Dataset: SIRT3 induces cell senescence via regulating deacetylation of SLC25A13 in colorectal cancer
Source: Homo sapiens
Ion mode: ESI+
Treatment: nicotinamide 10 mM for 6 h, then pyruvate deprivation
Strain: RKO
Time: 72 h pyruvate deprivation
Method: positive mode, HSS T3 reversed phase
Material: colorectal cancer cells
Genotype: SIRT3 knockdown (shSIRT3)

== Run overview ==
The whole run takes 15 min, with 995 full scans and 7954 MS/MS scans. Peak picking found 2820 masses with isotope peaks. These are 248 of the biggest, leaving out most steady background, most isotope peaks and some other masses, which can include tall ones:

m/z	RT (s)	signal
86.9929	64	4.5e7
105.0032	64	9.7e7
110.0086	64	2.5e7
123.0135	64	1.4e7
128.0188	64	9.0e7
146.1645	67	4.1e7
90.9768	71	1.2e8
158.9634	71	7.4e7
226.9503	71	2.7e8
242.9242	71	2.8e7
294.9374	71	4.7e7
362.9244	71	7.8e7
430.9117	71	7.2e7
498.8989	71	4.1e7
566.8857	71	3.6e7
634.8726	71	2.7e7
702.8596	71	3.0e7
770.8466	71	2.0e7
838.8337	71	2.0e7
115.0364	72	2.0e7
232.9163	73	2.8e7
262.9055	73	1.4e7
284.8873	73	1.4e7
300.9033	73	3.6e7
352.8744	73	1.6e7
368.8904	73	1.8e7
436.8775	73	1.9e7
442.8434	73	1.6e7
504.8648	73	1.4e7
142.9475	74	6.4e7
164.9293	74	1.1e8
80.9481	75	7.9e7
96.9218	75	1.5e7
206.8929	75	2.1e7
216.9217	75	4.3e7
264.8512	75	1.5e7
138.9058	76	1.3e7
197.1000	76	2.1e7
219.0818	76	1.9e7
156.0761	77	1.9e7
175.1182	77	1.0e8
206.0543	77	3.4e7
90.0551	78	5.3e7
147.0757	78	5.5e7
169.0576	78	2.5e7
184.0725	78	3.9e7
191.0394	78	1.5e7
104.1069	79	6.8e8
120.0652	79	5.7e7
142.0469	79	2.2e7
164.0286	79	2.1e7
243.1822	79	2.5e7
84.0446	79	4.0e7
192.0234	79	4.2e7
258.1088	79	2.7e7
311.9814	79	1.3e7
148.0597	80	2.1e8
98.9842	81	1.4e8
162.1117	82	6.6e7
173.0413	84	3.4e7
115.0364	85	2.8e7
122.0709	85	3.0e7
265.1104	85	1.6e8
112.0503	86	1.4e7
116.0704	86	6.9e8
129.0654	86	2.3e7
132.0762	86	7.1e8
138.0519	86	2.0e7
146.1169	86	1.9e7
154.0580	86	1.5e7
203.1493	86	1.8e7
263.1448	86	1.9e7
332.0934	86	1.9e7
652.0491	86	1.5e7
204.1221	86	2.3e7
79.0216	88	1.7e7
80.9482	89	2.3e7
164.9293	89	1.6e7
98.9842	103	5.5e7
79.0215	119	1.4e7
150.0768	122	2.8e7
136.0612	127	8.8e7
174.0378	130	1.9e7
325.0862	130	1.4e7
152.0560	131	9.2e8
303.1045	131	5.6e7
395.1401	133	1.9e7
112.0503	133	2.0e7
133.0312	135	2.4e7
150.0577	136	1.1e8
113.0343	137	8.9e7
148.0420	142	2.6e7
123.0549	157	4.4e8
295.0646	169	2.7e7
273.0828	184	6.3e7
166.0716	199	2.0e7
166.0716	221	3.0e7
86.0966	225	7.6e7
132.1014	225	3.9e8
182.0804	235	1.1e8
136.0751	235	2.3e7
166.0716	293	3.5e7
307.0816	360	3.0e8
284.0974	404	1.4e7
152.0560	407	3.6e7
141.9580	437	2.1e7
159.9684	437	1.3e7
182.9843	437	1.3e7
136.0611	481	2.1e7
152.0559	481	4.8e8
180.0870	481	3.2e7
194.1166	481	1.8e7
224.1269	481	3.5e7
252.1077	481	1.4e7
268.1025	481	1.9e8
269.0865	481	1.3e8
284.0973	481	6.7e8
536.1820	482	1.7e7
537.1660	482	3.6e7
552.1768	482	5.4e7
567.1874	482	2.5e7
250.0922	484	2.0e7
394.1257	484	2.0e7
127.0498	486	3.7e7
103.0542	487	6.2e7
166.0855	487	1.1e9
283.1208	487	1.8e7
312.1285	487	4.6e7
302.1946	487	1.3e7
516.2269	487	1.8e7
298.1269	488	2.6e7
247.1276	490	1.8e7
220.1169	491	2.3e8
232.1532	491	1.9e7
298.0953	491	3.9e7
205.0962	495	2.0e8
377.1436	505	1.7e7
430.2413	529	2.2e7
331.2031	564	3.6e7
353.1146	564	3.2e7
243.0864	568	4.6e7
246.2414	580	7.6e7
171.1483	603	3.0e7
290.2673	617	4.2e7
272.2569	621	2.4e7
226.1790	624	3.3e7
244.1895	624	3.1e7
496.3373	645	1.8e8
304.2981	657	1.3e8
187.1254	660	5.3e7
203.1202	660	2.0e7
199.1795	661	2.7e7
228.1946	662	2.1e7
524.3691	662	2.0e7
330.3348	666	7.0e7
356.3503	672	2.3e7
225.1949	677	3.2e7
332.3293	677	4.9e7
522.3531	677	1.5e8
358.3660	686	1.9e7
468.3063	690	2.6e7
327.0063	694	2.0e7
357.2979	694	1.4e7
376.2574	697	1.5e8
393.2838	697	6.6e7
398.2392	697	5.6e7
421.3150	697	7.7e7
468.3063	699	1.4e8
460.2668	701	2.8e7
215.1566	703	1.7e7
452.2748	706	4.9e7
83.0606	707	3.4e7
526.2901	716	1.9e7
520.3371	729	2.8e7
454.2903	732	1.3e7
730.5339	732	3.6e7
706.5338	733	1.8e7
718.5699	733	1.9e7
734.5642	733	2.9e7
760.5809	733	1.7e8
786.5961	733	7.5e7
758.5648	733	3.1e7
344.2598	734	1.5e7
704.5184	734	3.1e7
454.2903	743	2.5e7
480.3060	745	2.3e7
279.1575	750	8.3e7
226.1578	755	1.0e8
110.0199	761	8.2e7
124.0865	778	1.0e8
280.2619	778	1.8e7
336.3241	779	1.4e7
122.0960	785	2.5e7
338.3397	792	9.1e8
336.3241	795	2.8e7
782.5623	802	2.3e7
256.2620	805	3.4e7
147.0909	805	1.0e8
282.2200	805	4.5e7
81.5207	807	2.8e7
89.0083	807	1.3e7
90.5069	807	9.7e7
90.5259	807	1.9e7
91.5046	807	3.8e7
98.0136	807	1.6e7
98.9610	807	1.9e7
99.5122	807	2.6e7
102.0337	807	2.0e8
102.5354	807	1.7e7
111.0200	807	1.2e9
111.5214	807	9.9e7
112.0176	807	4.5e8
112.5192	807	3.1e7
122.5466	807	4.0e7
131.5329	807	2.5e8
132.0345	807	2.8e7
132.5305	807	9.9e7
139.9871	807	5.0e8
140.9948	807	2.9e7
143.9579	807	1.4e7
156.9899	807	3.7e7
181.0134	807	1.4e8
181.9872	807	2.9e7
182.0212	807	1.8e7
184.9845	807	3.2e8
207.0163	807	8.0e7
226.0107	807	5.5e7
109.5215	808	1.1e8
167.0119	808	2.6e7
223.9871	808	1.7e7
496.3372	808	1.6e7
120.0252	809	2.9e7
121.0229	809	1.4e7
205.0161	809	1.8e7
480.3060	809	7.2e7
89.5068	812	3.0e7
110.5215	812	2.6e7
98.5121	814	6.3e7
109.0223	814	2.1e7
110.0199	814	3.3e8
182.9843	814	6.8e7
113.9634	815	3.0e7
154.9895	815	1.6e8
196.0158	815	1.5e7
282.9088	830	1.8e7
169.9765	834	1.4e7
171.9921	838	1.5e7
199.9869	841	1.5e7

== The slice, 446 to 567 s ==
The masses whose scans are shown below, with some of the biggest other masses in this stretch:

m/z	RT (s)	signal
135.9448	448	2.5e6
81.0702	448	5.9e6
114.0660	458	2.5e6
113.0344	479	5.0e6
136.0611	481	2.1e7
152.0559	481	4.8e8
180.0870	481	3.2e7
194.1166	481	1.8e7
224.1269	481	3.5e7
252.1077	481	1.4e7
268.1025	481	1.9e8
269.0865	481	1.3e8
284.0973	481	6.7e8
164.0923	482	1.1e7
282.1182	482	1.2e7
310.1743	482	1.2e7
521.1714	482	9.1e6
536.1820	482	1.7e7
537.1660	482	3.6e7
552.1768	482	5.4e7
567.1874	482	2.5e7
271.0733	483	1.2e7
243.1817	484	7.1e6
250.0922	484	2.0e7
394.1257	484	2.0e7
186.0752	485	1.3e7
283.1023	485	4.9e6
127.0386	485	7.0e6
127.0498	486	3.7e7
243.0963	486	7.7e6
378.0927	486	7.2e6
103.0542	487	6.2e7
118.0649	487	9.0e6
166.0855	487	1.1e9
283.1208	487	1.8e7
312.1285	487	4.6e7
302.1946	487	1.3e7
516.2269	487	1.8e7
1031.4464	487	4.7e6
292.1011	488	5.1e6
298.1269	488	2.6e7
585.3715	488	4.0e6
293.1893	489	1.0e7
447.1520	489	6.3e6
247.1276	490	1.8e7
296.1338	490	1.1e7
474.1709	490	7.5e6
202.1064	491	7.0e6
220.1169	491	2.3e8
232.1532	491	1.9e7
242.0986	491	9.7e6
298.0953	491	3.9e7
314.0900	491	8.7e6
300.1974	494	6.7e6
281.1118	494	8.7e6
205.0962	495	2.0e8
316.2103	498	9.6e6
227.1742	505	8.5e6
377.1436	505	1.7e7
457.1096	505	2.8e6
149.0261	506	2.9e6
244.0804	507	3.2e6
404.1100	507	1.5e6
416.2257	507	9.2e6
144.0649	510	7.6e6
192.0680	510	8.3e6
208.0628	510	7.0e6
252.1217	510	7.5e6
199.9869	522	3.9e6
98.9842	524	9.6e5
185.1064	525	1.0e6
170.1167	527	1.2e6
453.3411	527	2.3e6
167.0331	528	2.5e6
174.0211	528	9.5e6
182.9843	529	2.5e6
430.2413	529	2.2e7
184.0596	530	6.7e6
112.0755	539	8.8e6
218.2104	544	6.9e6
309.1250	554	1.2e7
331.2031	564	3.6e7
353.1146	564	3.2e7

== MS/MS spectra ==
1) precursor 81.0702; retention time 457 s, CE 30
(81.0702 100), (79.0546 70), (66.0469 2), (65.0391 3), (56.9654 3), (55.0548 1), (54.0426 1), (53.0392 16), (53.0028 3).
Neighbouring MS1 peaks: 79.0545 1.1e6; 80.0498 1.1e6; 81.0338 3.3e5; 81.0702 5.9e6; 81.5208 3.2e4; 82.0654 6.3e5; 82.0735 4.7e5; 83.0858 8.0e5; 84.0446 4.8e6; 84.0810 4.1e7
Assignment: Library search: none. Formula: undetermined. Mass differences fit C2H4 to 53.0392. By mass alone: 79.0546 C6H7+.

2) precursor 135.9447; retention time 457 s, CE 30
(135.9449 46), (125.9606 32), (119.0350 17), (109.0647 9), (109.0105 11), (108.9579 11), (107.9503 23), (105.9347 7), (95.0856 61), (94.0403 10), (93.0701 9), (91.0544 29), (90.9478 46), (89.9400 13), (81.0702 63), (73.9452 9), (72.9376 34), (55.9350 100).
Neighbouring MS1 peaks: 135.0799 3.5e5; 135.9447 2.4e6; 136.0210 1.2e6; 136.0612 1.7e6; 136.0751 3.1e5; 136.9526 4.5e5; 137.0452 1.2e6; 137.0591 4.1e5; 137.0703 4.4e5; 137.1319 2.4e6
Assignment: Reads as inorganic or metal-containing ion. (p = 0.80) The spectrum may be mixed.

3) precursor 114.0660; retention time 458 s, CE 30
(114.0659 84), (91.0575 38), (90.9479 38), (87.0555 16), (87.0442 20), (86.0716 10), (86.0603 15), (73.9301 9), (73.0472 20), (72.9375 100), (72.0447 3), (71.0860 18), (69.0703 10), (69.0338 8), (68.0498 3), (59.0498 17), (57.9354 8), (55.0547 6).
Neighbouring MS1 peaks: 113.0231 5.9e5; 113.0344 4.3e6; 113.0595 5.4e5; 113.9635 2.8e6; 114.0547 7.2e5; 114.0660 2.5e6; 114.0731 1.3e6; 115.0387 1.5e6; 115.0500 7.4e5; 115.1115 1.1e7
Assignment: Tentative composition C4H8N3O+. This spectrum alone may not be enough to confirm it. Much of the strong signal is not assigned to this ion. The spectrum may be mixed.

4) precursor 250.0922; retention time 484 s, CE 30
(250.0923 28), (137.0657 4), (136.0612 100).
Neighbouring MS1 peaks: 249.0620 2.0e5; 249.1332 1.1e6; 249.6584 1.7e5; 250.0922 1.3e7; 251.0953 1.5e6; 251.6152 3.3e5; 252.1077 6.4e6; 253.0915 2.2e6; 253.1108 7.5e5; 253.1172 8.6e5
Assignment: Tentative composition C10H12N5O3+. (p = 0.79).
Fragment ions: 250.0923: precursor; 136.0612: C5H6N5+
Chance of each structure for C10H11N5O3 [M+H]+: 8% Nc1ncnc2c1ncn2C1OC(CO)C2OC21; 7% Nc1ncnc2c1ncn2C1OC(CO)=CC1O; 85% other

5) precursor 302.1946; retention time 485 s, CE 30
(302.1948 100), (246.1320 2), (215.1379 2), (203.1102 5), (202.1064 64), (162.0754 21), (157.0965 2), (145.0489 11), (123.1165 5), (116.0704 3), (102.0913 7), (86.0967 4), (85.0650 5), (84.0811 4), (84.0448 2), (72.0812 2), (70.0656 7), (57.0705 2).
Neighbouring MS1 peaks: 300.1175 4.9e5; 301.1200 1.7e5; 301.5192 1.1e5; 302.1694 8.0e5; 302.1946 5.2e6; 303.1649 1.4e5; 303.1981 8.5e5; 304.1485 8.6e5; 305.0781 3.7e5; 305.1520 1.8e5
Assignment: [M+H]+ of C15H27NO5, probably CC1(C)CC(O)CC(C)(C)N1CCOC(=O)CCC(=O)O. (p = 0.72).
Fragment ions: 302.1948: precursor; 202.1064: C9H16NO4+; 162.0754: C6H12NO4+; 145.0489: C6H9O4+ (piece *CCOC(=O)CCC(=O)O); 123.1165: C9H15+; 116.0704: C5H10NO2+; 102.0913: C5H12NO+; 86.0967: C5H12N+; 85.0650: C5H9O+; 84.0811: C5H10N+ tetrahydropyridinium (piperidine type); 70.0656: C4H8N+
Chance of each structure for C15H27NO5 [M+H]+: 72% CC1(C)CC(O)CC(C)(C)N1CCOC(=O)CCC(=O)O; 28% other

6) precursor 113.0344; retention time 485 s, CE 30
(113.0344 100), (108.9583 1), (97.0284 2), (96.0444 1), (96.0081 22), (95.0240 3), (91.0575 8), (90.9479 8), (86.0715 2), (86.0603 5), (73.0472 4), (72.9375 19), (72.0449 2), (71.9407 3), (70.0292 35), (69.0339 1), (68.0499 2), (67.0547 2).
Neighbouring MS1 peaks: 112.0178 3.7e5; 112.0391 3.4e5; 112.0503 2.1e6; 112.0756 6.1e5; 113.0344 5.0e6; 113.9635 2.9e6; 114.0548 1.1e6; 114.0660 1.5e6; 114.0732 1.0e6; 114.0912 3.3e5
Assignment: Tentatively Uracil, O=c1cc[nH]c(=O)[nH]1 (C4H4N2O2, [M+H]+). (p = 0.54). Class: Diazines.
Fragment ions: 113.0344: precursor; 96.0081: C4H2NO2+ (loss of NH3); 95.0240: C4H3N2O+ (loss of H2O); 70.0292: C3H4NO+ (loss of HNCO)
Chance of each structure for C4H4N2O2 [M+H]+: 54% Uracil, O=c1cc[nH]c(=O)[nH]1; 46% other

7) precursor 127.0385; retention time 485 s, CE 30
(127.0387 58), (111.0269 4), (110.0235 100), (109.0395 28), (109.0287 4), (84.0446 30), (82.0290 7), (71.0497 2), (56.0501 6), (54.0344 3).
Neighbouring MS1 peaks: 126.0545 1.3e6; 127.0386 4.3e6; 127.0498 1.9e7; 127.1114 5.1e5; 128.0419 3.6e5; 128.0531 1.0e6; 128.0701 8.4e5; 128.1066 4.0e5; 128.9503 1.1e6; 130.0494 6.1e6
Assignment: The ion is C6H7O3+. The spectrum may be mixed.

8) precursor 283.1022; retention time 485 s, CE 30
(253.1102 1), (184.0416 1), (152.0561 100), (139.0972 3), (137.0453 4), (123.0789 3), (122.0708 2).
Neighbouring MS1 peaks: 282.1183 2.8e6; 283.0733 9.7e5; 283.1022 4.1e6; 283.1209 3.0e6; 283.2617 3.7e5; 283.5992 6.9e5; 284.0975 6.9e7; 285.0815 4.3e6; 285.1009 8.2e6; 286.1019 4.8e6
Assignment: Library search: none. Tentative formulas, best first: C12H19N4S2+, score 0.09. The spectrum may be mixed.

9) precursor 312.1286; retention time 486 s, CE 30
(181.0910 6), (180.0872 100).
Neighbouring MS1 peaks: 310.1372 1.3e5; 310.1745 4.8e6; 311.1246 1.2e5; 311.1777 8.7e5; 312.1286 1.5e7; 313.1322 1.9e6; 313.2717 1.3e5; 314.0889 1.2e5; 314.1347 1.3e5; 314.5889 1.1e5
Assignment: Tentatively N2,N2-Dimethylguanosine, CN(C)c1nc2c(ncn2C2OC(CO)C(O)C2O)c(=O)[nH]1 or a related isomer (C12H17N5O5, [M+H]+). (p = 0.52). Class: Purine nucleosides.
Fragment ions: 180.0872: C7H10N5O+
Chance of each structure for C12H17N5O5 [M+H]+: 28% N2,N2-Dimethylguanosine, CN(C)c1nc2c(ncn2C2OC(CO)C(O)C2O)c(=O)[nH]1; 4% CCNc1nc2c(=O)[nH]cnc2n1C1OC(CO)C(O)C1O; 68% other

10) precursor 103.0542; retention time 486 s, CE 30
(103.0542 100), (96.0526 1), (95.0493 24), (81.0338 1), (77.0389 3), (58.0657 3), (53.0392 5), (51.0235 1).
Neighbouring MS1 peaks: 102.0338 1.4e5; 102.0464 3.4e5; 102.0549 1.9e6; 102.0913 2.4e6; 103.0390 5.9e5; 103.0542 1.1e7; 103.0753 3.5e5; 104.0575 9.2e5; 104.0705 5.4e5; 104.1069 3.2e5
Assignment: The ion is C8H7+.

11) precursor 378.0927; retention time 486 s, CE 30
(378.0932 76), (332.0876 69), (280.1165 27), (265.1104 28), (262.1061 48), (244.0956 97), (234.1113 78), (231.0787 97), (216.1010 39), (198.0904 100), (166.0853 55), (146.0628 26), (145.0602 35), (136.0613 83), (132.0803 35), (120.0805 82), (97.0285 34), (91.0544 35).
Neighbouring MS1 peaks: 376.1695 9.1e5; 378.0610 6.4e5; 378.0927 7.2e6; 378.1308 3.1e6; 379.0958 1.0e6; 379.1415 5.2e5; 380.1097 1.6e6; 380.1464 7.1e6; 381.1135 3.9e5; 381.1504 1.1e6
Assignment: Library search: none. Formula: undetermined. Mass differences fit CH2O2 to 332.0876, H3PO4 to 280.1165. By mass alone: 145.0602 C5H9N2O3+, 136.0613 C5H6N5+, 132.0803 C9H10N+, 120.0805 C8H10N+, 97.0285 C5H5O2+, 91.0544 C7H7+. Often a marker: 136.0613 (protonated adenine), 120.0805 (phenylalanine immonium), 91.0544 (benzyl or tropylium); isomers are possible.

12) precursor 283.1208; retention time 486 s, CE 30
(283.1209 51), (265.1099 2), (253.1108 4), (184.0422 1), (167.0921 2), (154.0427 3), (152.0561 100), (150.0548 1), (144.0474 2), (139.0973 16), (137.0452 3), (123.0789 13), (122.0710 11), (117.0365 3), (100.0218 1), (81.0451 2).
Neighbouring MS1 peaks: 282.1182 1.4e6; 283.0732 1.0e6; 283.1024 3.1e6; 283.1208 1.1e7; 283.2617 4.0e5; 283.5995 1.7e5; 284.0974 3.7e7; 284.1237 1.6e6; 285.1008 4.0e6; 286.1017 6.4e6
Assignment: Tentatively 1-Methyladenosine, Cn1cnc2c(ncn2C2OC(CO)C(O)C2O)c1=N or a related isomer (C11H15N5O4, [M+H]+). What was isolated is the M+1 isotope of that ion. (p = 0.59)

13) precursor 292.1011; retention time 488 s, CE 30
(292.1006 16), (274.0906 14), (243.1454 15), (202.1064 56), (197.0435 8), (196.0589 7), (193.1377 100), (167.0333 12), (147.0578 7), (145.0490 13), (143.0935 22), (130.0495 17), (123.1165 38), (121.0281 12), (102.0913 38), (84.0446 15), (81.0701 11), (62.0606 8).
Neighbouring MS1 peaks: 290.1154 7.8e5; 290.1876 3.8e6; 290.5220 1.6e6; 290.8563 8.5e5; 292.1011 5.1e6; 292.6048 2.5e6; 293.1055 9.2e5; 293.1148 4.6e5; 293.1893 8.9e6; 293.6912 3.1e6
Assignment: Reads as multiply charged ion. This ion alone may not settle the call. (p = 0.90)

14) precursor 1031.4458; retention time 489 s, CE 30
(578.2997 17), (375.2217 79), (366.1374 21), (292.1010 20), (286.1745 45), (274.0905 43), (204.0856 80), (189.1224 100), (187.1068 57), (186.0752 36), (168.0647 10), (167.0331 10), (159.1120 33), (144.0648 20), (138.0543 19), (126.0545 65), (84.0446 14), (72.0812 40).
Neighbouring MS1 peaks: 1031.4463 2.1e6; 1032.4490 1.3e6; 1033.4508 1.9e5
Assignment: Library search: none. Formula: undetermined. By mass alone: 144.0648 C6H10NO3+, 126.0545 C6H8NO2+, 84.0446 C4H6NO+, 72.0812 C4H10N+.

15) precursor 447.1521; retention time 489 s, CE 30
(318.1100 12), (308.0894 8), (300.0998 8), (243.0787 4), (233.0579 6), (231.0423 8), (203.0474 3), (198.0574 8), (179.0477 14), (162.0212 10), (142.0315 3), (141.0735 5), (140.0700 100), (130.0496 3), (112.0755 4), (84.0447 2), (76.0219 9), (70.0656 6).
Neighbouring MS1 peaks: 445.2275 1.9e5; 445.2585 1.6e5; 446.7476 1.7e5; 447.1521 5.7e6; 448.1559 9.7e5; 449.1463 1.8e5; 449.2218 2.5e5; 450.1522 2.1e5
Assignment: Likely formula C17H26N4O8S ([M+H]+, ion C17H27N4O8S+). (p = 0.74). Class: Carboxylic acids and derivatives.
Fragment ions: 300.0998: C12H18N3O4S+; 198.0574: C9H12NO2S+; 179.0477: C5H11N2O3S+; 162.0212: C5H8NO3S+; 140.0700: C7H10NO2+; 76.0219: C2H6NS+; 70.0656: C4H8N+

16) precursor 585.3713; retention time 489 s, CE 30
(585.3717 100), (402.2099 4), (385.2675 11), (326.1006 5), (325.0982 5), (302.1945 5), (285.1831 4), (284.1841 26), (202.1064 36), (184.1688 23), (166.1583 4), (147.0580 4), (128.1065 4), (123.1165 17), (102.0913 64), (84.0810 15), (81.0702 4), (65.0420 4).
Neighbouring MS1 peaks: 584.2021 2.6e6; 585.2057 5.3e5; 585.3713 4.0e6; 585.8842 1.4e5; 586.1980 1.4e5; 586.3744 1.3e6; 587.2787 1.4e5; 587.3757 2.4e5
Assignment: Tentative composition C30H53N2O9+. (p = 0.69).
Fragment ions: 585.3717: precursor; 202.1064: C9H16NO4+; 184.1688: C11H22NO+; 166.1583: C11H20N+; 128.1065: C7H14NO+; 123.1165: C9H15+; 102.0913: C5H12NO+; 84.0810: C5H10N+; 81.0702: C6H9+
Chance of each structure for C30H52N2O9 [M+H]+: 10% CC1(C)CC(OC(=O)CCC(=O)OC2CC(C)(C)N(CCOC(=O)CCC(=O)O)C(C)(C)C2)CC(C)(C)N1CCO (in silico); 90% other

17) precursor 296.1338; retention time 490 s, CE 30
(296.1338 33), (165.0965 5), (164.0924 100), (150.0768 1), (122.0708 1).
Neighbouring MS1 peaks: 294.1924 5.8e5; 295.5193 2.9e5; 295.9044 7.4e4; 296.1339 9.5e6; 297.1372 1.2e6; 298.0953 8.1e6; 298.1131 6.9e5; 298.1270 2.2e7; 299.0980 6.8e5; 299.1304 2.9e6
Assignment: Tentatively n6-ethyladenosine, CCNc1ncnc2c1ncn2C1OC(CO)C(O)C1O or a related isomer (C12H17N5O4, [M+H]+). (p = 0.69). Class: Purine nucleosides. A better scan would help confirm this.
Fragment ions: 296.1338: precursor; 164.0924: C7H10N5+

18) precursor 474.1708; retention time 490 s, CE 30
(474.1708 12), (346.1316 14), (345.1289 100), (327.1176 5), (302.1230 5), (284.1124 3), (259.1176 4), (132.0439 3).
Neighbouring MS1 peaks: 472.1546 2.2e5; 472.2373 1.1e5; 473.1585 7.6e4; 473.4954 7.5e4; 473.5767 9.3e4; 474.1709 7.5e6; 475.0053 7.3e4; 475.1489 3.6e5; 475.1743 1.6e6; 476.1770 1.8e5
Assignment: [M+H]+ of C20H23N7O7, probably Folinic acid, Nc1nc(=O)c2c([nH]1)NCC(CNc1ccc(C(=O)NC(CCC(=O)O)C(=O)O)cc1)N2C=O. (p = 0.73). Class: Carboxylic acids and derivatives.
Fragment ions: 474.1708: precursor; 345.1289: C15H17N6O4+; 327.1176: C14H19N2O7+; 302.1230: C13H20NO7+; 259.1176: C12H19O6+
Chance of each structure for C20H23N7O7 [M+H]+: 73% Folinic acid, Nc1nc(=O)c2c([nH]1)NCC(CNc1ccc(C(=O)NC(CCC(=O)O)C(=O)O)cc1)N2C=O; 5% CN1C(=O)c2nc(N)nc(=O)n2CC1CNc1ccc(C(=O)NC(CCC(=O)O)C(=O)O)cc1; 3% 10-Formyltetrahydrofolate, Nc1nc2c(c(=O)[nH]1)NC(CN(C=O)c1ccc(C(=O)NC(CCC(=O)O)C(=O)O)cc1)CN2; 19% other

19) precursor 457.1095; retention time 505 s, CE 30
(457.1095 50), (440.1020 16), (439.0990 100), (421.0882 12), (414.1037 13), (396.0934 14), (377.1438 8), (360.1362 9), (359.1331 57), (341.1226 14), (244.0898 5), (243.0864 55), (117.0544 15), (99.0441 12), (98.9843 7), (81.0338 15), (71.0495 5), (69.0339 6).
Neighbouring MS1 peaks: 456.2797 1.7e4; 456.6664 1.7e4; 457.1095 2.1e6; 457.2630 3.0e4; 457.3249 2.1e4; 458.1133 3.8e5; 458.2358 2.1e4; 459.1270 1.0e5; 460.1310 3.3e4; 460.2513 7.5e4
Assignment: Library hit: flavin mononucleotide; C17H21N4O9P; [M+H]+; Cc1cc2nc3c(=O)[nH]c(=O)nc-3n(CC(O)C(O)C(O)COP(=O)(O)O)c2cc1C. Compound class: Nucleosides, nucleotides, and analogues > Flavin nucleotides.
Fragment ions: 457.1095: precursor; 377.1438: C17H21N4O6+ (loss of HPO3); 117.0544: C5H9O3+; 99.0441: C5H7O2+; 98.9843: H4O4P+; 81.0338: C5H5O+; 71.0495: C4H7O+; 69.0339: C4H5O+

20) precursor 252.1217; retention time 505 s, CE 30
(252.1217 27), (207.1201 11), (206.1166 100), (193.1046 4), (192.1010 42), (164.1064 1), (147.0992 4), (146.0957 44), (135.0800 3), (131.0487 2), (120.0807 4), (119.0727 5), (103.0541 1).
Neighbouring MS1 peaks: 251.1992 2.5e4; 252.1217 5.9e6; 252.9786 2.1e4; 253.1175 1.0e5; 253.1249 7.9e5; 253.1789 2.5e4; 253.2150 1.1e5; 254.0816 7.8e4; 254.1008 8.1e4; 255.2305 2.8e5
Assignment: Likely formula C13H17NO4 ([M+H]+, ion C13H18NO4+). (p = 0.99). Class: Carboxylic acids and derivatives.
Fragment ions: 252.1217: precursor; 206.1166: C12H16NO2+ (loss of CH2O2); 192.1010: C11H14NO2+ (loss of C2H4O2); 146.0957: C10H12N+
Chance of each structure for C13H17NO4 [M+H]+: 10% COC(=O)C(C)NC(Cc1ccccc1)C(=O)O (in silico); 8% 1-methyl hydrogen 3-phenyl-2(s),2'(s)-iminodipropionate, COC(=O)C(Cc1ccccc1)NC(C)C(=O)O; 4% CC(CC(=O)O)NC(Cc1ccccc1)C(=O)O (in silico); 78% other

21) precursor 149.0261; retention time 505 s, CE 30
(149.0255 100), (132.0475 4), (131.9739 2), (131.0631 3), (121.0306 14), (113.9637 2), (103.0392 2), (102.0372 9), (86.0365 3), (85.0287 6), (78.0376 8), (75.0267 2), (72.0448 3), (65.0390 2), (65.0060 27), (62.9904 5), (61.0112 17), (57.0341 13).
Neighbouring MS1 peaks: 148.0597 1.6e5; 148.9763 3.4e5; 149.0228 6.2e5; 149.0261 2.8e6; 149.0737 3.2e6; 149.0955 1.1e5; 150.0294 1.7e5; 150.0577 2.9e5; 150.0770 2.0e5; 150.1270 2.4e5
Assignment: The ion is C5H9O3S+. This ion alone may not settle the call. (p = 0.91).
Fragment ions: 149.0255: precursor; 121.0306: C4H9O2S+ (loss of CO); 85.0287: C4H5O2+ (loss of CH4OS); 75.0267: C3H7S+ (loss of C2H2O3); 65.0390: C5H5+; 65.0060: CH5OS+ (loss of C4H4O2); 62.9904: CH3OS+ (loss of C4H6O2); 61.0112: C2H5S+ (loss of C3H4O3); 57.0341: C3H5O+ (loss of C2H4O2S)

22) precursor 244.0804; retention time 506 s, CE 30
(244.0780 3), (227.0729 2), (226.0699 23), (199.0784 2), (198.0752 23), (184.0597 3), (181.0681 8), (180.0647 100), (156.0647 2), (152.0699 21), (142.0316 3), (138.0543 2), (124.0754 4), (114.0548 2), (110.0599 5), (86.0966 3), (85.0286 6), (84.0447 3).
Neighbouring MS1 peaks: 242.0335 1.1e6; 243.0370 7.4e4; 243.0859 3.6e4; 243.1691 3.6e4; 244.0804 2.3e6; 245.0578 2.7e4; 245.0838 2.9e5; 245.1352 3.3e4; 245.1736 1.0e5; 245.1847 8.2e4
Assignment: Likely formula C10H13NO6 ([M+H]+, ion C10H14NO6+). (p = 0.78). Class: Carboxylic acids and derivatives.
Fragment ions: 226.0699: C10H12NO5+ (loss of H2O); 198.0752: C9H12NO4+ (loss of CH2O2); 180.0647: C9H10NO3+ (loss of CH2O2 + H2O); 152.0699: C8H10NO2+ (loss of C2H4O4); 124.0754: C7H10NO+; 110.0599: C6H8NO+; 85.0286: C4H5O2+

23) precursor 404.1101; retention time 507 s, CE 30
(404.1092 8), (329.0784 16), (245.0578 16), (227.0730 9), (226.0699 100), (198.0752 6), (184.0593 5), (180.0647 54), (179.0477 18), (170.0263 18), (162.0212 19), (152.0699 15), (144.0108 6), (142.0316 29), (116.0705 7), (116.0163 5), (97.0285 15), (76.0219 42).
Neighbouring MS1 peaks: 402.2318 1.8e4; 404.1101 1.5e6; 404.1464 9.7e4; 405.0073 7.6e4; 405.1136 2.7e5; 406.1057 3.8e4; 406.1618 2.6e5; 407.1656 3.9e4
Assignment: Formula only (level 4): C15H21N3O8S, [M+H]+.
Fragment ions: 404.1092: precursor; 245.0578: C9H13N2O4S+; 226.0699: C10H12NO5+; 198.0752: C9H12NO4+; 184.0593: C8H10NO4+; 180.0647: C9H10NO3+; 179.0477: C5H11N2O3S+; 170.0263: C7H8NO2S+; 162.0212: C5H8NO3S+; 152.0699: C8H10NO2+; 144.0108: C5H6NO2S+; 142.0316: C6H8NOS+; 116.0705: C5H10NO2+; 116.0163: C4H6NOS+; 97.0285: C5H5O2+; 76.0219: C2H6NS+

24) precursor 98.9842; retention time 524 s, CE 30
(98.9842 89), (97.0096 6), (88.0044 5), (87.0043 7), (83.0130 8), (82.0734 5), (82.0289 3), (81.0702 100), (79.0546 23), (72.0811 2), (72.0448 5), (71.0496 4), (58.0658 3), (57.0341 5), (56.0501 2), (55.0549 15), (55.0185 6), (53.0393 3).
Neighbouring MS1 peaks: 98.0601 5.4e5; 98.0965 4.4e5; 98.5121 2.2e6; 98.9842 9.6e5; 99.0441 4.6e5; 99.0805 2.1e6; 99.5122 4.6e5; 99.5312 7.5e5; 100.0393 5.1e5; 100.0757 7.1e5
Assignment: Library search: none. Formula: undetermined. The spectrum may be mixed.

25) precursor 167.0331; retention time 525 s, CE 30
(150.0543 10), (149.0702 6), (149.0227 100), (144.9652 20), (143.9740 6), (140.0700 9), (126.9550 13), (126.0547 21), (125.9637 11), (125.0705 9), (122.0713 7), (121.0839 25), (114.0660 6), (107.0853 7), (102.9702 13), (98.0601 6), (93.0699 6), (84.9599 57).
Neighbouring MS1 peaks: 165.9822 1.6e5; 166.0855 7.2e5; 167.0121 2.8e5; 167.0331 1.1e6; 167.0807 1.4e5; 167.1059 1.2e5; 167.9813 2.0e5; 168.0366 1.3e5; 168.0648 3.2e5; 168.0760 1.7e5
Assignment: Likely formula C8H6O4 ([M+H]+, ion C8H7O4+). Much of the strong signal is not assigned to this ion.

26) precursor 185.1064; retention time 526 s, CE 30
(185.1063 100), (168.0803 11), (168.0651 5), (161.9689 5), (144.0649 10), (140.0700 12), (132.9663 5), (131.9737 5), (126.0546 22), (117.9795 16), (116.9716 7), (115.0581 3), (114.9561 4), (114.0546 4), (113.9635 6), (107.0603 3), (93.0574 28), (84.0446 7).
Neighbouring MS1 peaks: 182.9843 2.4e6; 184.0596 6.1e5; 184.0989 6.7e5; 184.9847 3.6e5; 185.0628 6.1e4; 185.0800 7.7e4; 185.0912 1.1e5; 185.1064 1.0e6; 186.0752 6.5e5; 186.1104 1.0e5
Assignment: The ion is C12H13N2+.

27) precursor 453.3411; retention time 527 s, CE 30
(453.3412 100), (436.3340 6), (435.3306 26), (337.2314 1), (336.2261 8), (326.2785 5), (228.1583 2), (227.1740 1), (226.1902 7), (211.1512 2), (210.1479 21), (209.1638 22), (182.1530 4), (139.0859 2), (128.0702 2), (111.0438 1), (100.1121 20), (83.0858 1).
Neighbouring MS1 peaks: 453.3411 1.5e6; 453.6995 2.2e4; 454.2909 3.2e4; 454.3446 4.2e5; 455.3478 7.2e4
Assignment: The ion is C24H45N4O4+. (p = 1.00). Class: Lactams.
Fragment ions: 453.3412: precursor; 228.1583: C12H22NO3+; 226.1902: C12H24N3O+; 210.1479: C12H20NO2+; 209.1638: C12H21N2O+; 182.1530: C11H20NO+; 139.0859: C7H11N2O+; 128.0702: C6H10NO2+; 100.1121: C6H14N+; 83.0858: C6H11+

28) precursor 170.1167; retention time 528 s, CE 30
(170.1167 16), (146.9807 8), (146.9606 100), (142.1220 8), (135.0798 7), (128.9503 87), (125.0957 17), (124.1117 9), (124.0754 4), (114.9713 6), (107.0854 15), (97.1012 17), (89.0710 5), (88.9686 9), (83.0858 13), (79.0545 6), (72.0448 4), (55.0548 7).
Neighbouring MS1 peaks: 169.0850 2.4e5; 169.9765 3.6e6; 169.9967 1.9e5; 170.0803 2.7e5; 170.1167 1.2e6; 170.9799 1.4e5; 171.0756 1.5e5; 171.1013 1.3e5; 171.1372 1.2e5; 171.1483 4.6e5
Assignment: The ion is C9H16NO2+. Much of the strong signal is not assigned to this ion. The spectrum may be mixed.

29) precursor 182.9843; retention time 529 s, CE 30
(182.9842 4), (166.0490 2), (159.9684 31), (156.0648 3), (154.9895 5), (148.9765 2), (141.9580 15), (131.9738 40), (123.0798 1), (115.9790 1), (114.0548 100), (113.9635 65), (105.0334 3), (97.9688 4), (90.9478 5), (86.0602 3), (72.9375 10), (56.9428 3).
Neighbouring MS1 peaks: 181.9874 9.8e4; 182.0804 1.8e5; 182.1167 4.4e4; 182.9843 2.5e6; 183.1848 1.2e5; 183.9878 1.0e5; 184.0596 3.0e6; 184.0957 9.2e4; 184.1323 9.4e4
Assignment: Reads as inorganic or metal-containing ion. (p = 0.80)

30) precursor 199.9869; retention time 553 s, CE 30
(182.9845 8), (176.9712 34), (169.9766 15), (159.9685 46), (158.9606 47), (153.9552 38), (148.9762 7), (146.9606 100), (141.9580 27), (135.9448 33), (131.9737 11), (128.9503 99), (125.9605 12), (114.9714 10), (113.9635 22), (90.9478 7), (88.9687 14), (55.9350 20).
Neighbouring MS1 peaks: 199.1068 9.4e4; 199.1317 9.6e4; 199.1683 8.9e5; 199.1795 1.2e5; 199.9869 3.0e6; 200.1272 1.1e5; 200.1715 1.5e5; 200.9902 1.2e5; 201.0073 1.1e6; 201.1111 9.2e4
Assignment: Reads as inorganic or metal-containing ion. (p = 0.80)

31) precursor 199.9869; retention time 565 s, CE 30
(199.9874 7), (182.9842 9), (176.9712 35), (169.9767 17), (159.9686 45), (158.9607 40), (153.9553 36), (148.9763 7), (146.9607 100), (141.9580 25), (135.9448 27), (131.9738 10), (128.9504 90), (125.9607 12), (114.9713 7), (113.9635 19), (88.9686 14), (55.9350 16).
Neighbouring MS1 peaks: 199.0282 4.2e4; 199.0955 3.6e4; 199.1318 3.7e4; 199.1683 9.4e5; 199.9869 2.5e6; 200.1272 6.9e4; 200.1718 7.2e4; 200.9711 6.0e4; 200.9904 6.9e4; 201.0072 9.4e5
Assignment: Reads as inorganic or metal-containing ion. (p = 0.80)

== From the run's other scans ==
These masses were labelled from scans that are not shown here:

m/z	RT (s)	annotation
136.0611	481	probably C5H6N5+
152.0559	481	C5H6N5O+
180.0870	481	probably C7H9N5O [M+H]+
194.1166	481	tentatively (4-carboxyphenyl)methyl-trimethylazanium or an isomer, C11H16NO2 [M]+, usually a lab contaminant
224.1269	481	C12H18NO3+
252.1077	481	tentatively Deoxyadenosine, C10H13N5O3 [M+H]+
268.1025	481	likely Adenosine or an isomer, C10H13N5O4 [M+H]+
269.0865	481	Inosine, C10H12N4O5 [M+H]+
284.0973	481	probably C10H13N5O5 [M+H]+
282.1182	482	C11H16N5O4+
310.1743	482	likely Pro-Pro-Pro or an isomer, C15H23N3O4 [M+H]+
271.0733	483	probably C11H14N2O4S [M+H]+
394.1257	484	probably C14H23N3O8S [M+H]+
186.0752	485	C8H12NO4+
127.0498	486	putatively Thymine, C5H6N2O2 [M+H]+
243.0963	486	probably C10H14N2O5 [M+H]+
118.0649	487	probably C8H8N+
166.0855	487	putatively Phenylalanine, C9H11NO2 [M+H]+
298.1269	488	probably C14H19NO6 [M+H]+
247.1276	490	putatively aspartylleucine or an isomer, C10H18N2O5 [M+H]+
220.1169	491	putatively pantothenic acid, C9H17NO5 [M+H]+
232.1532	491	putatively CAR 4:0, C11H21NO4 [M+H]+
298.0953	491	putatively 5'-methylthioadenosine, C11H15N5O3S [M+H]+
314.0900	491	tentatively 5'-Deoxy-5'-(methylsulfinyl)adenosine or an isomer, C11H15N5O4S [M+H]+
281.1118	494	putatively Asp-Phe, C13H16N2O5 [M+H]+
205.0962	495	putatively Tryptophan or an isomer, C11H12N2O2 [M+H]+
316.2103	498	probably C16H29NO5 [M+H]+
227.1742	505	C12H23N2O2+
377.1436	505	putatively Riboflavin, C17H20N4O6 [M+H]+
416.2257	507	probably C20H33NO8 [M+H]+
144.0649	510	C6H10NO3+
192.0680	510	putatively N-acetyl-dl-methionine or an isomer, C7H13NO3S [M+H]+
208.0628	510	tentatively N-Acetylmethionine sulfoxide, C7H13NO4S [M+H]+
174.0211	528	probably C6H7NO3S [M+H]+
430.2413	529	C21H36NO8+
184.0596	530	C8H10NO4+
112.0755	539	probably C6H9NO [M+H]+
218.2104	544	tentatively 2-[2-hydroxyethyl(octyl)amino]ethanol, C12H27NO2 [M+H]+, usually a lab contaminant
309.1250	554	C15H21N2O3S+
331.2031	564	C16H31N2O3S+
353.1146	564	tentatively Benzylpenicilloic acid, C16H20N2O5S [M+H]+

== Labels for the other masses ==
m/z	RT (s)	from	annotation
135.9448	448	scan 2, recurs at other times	probably an inorganic or metal-containing ion (perhaps background, or a peak's tail)
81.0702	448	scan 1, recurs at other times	not assigned (perhaps background, or a peak's tail)
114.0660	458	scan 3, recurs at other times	tentatively C4H8N3O+ (the spectrum may be mixed) (perhaps background, or a peak's tail)
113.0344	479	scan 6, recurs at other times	tentatively Uracil, C4H4N2O2 [M+H]+ (perhaps background, or a peak's tail)
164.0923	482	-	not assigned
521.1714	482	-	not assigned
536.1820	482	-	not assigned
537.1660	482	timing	probably [2M+H]+ of the molecule that gives 269.0865 (Inosine)
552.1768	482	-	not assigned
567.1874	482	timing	probably [2M+H]+ of the molecule that gives 284.0973 (C10H13N5O5)
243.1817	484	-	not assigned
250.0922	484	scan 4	tentatively C10H12N5O3+
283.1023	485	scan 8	not assigned
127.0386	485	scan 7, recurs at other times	probably C6H7O3+ (the spectrum may be mixed) (perhaps background, or a peak's tail)
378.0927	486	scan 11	not assigned
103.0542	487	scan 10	probably C8H7+
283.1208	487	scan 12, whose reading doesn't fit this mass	not assigned
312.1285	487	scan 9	tentatively N2,N2-Dimethylguanosine or an isomer, C12H17N5O5 [M+H]+
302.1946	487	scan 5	likely CC1(C)CC(O)CC(C)(C)N1CCOC(=O)CCC(=O)O, C15H27NO5 [M+H]+, usually a lab contaminant
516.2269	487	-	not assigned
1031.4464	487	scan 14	not assigned
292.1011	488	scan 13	probably a multiply charged ion
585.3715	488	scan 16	tentatively C30H53N2O9+
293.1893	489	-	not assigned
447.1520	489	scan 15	probably C17H26N4O8S [M+H]+
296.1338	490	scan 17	tentatively n6-ethyladenosine or an isomer, C12H17N5O4 [M+H]+
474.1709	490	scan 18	likely Folinic acid, C20H23N7O7 [M+H]+
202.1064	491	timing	probably [M+H-H2O]+ of the molecule that gives 220.1169 (putatively pantothenic acid)
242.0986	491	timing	probably [M+Na]+ of the molecule that gives 220.1169 (putatively pantothenic acid)
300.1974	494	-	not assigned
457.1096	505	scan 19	putatively flavin mononucleotide, C17H21N4O9P [M+H]+
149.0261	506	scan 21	probably C5H9O3S+
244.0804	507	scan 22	probably C10H13NO6 [M+H]+
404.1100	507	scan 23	probably C15H21N3O8S [M+H]+
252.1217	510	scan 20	probably C13H17NO4 [M+H]+
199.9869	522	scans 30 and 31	probably an inorganic or metal-containing ion
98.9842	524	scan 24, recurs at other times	not assigned (perhaps background, or a peak's tail)
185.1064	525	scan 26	probably C12H13N2+
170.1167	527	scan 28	probably C9H16NO2+ (the spectrum may be mixed)
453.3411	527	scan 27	C24H45N4O4+
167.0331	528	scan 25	probably C8H6O4 [M+H]+ (the spectrum may be mixed)
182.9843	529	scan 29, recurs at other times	probably an inorganic or metal-containing ion (perhaps background, or a peak's tail)

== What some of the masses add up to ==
- At 481 s, 2 masses probably come from one molecule, Inosine (C10H12N4O5): 269.0865 [M+H]+ and 537.1660 [2M+H]+.
- At 481 s, 2 masses probably come from one molecule, C10H13N5O5: 284.0973 [M+H]+ and 567.1874 [2M+H]+.
- At 491 s, 3 masses probably come from one molecule, putatively pantothenic acid (C9H17NO5): 220.1169 [M+H]+, 242.0986 [M+Na]+ and 202.1064 [M+H-H2O]+.